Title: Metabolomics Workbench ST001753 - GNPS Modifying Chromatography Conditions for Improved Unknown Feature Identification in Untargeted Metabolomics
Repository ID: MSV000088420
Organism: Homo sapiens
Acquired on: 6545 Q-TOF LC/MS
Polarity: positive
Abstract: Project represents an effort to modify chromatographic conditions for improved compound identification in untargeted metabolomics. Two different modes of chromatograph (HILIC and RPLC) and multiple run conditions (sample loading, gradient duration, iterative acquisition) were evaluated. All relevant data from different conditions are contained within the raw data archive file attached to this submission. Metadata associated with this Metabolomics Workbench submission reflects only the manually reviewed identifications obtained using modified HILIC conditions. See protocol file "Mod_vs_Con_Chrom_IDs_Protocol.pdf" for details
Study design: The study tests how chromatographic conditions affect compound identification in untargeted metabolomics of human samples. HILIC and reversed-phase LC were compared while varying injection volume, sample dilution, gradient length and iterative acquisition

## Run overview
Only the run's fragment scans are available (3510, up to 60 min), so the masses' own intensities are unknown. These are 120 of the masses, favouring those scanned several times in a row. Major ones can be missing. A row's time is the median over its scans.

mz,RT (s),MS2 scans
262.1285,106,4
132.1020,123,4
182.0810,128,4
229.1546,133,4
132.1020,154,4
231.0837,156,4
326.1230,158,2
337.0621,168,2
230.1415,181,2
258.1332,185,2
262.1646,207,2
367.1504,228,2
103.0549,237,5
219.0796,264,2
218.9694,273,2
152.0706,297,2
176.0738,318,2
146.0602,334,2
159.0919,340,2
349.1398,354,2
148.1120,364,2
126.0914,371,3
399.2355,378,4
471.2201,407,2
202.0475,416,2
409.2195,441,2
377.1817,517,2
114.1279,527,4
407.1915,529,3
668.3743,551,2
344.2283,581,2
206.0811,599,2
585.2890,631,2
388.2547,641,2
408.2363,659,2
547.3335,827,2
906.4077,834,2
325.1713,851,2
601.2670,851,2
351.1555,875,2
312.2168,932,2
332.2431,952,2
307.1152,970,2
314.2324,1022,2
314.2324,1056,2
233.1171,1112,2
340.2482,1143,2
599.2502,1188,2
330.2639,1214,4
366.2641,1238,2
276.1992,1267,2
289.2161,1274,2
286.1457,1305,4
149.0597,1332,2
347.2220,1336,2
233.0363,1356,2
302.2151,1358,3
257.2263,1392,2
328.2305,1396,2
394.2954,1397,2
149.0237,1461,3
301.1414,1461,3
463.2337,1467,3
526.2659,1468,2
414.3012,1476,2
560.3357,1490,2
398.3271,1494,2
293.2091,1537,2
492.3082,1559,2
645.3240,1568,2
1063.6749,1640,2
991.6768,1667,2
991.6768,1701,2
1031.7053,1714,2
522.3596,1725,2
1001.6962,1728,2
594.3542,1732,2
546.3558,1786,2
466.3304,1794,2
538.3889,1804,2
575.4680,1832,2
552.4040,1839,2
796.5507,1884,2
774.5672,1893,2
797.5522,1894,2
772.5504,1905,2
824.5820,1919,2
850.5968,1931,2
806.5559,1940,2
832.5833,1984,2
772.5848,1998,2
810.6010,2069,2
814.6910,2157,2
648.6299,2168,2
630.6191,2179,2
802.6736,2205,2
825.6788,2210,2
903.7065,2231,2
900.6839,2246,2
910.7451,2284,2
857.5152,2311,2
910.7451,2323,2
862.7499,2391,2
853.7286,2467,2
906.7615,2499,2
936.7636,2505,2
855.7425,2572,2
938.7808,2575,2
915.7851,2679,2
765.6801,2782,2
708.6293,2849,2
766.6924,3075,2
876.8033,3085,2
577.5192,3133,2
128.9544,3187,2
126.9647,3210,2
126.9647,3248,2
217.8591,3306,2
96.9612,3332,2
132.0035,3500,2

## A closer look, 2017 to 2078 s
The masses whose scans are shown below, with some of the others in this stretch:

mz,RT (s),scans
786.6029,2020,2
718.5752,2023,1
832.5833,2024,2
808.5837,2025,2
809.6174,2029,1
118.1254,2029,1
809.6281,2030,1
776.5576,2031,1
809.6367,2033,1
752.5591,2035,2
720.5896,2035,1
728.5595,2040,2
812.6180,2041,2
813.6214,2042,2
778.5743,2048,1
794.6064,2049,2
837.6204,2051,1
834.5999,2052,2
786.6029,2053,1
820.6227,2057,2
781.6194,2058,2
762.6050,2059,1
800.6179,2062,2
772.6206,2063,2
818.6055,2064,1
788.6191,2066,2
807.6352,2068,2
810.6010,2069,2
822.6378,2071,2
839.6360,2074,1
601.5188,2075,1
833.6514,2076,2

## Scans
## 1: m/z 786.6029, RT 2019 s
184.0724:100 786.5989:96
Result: The ion is C44H85NO8P+. (p = 1.00).
Fragment ions: 184.0724 C5H15NO4P+; 786.5989 C44H85NO8P+ (precursor)

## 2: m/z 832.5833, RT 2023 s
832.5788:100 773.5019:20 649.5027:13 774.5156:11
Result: Ion formula probably C46H84NNaO8P+.

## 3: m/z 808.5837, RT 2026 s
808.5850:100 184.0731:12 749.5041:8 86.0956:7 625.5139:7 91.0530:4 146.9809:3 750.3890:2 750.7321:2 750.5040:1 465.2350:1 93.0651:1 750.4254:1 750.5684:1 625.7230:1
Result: Small ions: 86.0956 C5H12N+. No confident formula. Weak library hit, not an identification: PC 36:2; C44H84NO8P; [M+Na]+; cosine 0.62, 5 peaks. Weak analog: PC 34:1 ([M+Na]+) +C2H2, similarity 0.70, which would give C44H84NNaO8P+.

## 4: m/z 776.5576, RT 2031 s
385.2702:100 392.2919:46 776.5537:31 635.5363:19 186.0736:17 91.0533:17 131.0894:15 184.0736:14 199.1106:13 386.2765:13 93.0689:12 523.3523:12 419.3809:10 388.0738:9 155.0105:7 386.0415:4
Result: The ion is C45H79NO7P+. (p = 1.00). Likely class: Glycerophospholipids.
Fragment ions: 91.0533 C7H7+; 93.0689 C7H9+; 155.0105 C3H8O5P+; 184.0736 C5H15NO4P+; 199.1106 C14H15O+; 385.2702 C18H42O6P+; 523.3523 C30H52O5P+; 776.5537 C45H79NO7P+ (precursor)

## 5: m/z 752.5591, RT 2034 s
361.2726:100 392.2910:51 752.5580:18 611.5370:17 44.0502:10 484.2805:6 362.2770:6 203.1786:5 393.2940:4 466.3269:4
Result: Lipid PE O-38:5 (C43H78NO7P, [M+H]+); chains and positions are not fixed. (p = 0.97).
Fragment ions: 44.0502 C2H6N+; 203.1786 C15H23+; 361.2726 C23H37O3+; 392.2910 C20H43NO4P+; 466.3269 C23H49NO6P+; 484.2805 C25H43NO6P+; 611.5370 C41H71O3+; 752.5580 C43H79NO7P+ (precursor)

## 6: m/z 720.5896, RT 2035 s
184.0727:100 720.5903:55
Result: ether phosphatidylcholine; PC O-32:0; C40H82NO7P; [M+H]+.
Fragment ions: 184.0727 C5H15NO4P+; 720.5903 C40H83NO7P+ (precursor)

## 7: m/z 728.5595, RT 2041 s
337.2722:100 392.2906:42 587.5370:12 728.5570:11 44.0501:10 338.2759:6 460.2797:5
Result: A weak lead: PE O-36:3, C41H78NO7P, [M+H]+. (p = 0.51).
Fragment ions: 44.0501 C2H6N+; 337.2722 C21H37O3+; 392.2906 C20H43NO4P+; 460.2797 C23H43NO6P+; 587.5370 C39H71O3+; 728.5570 C41H79NO7P+ (precursor)

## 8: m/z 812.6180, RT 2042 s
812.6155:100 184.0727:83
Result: C46H87NO8P+; most likely C46H86NO8P as [M+H]+. No structure assigned. (p = 1.00). Likely class: Glycerophospholipids.
Fragment ions: 184.0727 C5H15NO4P+; 812.6155 C46H87NO8P+ (precursor)

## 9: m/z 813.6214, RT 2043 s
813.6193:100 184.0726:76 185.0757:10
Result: Lipid PC 38:3 (C46H86NO8P, [M+H]+); chains and positions are not fixed. What was isolated is the M+1 isotope of that ion. (p = 0.93)

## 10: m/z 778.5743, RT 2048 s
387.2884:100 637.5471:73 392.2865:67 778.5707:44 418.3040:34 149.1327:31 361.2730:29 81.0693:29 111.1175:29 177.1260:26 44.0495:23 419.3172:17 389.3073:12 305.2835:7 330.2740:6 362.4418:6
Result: The ion is C45H81NO7P+. (p = 1.00). Likely class: Glycerophospholipids.
Fragment ions: 44.0495 C2H6N+; 81.0693 C6H9+; 111.1175 C8H15+; 149.1327 C11H17+; 177.1260 C12H17O+; 305.2835 C21H37O+; 361.2730 C23H37O3+; 387.2884 C25H39O3+; 389.3073 C28H39N+•; 778.5707 C45H81NO7P+ (precursor)

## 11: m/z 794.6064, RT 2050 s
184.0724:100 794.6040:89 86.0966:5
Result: ether phosphatidylcholine; PC O-38:5; C46H84NO7P; [M+H]+. Only the total of carbons and double bonds is known.
Fragment ions: 86.0966 C5H12N+; 184.0724 C5H15NO4P+; 794.6040 C46H85NO7P+ (precursor)

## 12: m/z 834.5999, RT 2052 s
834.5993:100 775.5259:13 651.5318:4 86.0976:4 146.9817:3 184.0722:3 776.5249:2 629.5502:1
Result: Ion formula probably C46H86NNaO8P+. (p = 0.59). Likely class: Glycerophospholipids.
Fragment ions: 146.9817 C2H5NaO4P+; 775.5259 C43H77NaO8P+; 834.5993 C46H86NNaO8P+ (precursor)

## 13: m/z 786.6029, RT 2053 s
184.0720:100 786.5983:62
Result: The ion is C44H85NO8P+. (p = 1.00). Likely class: Glycerophospholipids.
Fragment ions: 184.0720 C5H15NO4P+; 786.5983 C44H85NO8P+ (precursor)

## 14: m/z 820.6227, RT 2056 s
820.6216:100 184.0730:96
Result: Lipid: PC O-40:6 (C48H86NO7P, [M+H]+).
Fragment ions: 184.0730 C5H15NO4P+; 820.6216 C48H87NO7P+ (precursor)

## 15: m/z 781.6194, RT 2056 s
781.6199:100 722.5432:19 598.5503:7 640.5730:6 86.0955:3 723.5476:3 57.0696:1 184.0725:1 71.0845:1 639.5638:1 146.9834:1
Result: Lipid SM 38:1;O2 (C43H87N2O6P, [M+Na]+); chains and positions are not fixed. (p = 0.95).
Fragment ions: 57.0696 C4H9+; 71.0845 C5H11+; 86.0955 C5H12N+; 146.9834 C4H4O4P+; 640.5730 C37H80NNaO3P+; 722.5432 C40H78NNaO6P+; 781.6199 C43H87N2NaO6P+ (precursor)

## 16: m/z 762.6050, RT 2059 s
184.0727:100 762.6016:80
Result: C42H85NO8P+; most likely C42H84NO8P as [M+H]+. No structure assigned. (p = 1.00).
Fragment ions: 184.0727 C5H15NO4P+; 762.6016 C42H85NO8P+ (precursor)

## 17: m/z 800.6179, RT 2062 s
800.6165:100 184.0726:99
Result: The ion is C45H87NO8P+. (p = 1.00).
Fragment ions: 184.0726 C5H15NO4P+; 800.6165 C45H87NO8P+ (precursor)

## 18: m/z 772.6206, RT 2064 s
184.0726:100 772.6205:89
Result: Lipid PC O-36:2 (C44H86NO7P, [M+H]+); chains and positions are not fixed. A better scan would help confirm this. (p = 0.92).
Fragment ions: 184.0726 C5H15NO4P+; 772.6205 C44H87NO7P+ (precursor)

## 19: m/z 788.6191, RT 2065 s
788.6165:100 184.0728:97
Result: C44H87NO8P+; most likely C44H86NO8P as [M+H]+. No structure assigned. (p = 0.99).
Fragment ions: 184.0728 C5H15NO4P+; 788.6165 C44H87NO8P+ (precursor)

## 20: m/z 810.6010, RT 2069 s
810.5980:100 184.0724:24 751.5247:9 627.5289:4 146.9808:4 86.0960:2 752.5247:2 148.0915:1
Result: Elutes with scan 19, and the two masses fit one molecule, C44H86NO8P, as [M+H]+ there and [M+Na]+ here. The ion is then C44H86NNaO8P+.
Fragment ions: 86.0960 C5H12N+; 146.9808 C2H5NaO4P+; 751.5247 C41H77NaO8P+; 810.5980 C44H86NNaO8P+ (precursor)

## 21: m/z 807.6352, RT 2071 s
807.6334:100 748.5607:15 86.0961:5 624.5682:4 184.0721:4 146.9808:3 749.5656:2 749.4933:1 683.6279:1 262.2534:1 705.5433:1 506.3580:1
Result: Lipid SM 40:2;O2 (C45H89N2O6P, [M+Na]+); chains and positions are not fixed. (p = 0.94).
Fragment ions: 86.0961 C5H12N+; 262.2534 C18H32N+; 748.5607 C42H80NNaO6P+; 807.6334 C45H89N2NaO6P+ (precursor)

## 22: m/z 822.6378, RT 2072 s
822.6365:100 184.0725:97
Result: C48H89NO7P+; most likely C48H88NO7P as [M+H]+. No structure assigned. (p = 0.73).
Fragment ions: 184.0725 C5H15NO4P+; 822.6365 C48H89NO7P+ (precursor)

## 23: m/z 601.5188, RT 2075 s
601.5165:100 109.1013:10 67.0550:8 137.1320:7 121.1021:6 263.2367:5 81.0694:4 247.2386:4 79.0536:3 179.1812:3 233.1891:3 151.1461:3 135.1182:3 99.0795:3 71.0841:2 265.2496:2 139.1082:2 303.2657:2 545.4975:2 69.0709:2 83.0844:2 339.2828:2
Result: Ion formula probably C39H69O4+. (p = 0.52).
Fragment ions: 67.0550 C5H7+; 79.0536 C6H7+; 81.0694 C6H9+; 83.0844 C6H11+; 99.0795 C6H11O+; 109.1013 C8H13+; 137.1320 C10H17+; 233.1891 C16H25O+; 263.2367 C18H31O+; 303.2657 C21H35O+; 601.5165 C39H69O4+ (precursor)

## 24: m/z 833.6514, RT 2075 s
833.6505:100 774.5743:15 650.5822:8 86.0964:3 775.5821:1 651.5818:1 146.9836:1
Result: C47H91N2NaO6P+; most likely C47H91N2O6P as [M+Na]+. No structure assigned. (p = 0.98).
Fragment ions: 86.0964 C5H12N+; 146.9836 C4H4O4P+; 774.5743 C44H82NNaO6P+; 833.6505 C47H91N2NaO6P+ (precursor)

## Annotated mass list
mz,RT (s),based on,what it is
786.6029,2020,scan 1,C44H85NO8P+
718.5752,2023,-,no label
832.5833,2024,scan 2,tentatively C46H84NNaO8P+
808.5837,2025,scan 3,no label
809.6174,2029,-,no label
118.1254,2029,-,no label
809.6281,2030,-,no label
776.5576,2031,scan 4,C45H79NO7P+
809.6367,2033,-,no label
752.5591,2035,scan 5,"PE O-38:5, C43H78NO7P [M+H]+"
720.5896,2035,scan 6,"PC O-32:0, C40H82NO7P [M+H]+"
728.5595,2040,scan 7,"tentatively PE O-36:3, C41H78NO7P [M+H]+"
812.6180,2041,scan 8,probably C46H86NO8P [M+H]+
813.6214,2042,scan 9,perhaps an isotope peak of C46H87NO8P+
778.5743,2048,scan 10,C45H81NO7P+
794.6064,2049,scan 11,"PC O-38:5, C46H84NO7P [M+H]+"
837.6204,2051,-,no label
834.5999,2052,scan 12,tentatively C46H86NNaO8P+
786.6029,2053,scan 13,C44H85NO8P+
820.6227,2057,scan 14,"PC O-40:6, C48H86NO7P [M+H]+"
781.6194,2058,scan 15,"SM 38:1;O2, C43H87N2O6P [M+Na]+"
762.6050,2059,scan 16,probably C42H84NO8P [M+H]+
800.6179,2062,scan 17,C45H87NO8P+
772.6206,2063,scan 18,"likely PC O-36:2, C44H86NO7P [M+H]+"
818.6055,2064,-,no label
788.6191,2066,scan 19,probably C44H86NO8P [M+H]+
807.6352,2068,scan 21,"SM 40:2;O2, C45H89N2O6P [M+Na]+"
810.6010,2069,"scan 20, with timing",probably [M+Na]+ of the molecule that gives 788.6191 (C44H86NO8P)
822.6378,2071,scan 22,probably C48H88NO7P [M+H]+
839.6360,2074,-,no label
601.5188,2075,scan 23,tentatively C39H69O4+
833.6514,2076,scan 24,probably C47H91N2O6P [M+Na]+

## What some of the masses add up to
- At 2066 s, 2 masses probably come from one molecule, C44H86NO8P: 788.6191 [M+H]+ and 810.6010 [M+Na]+.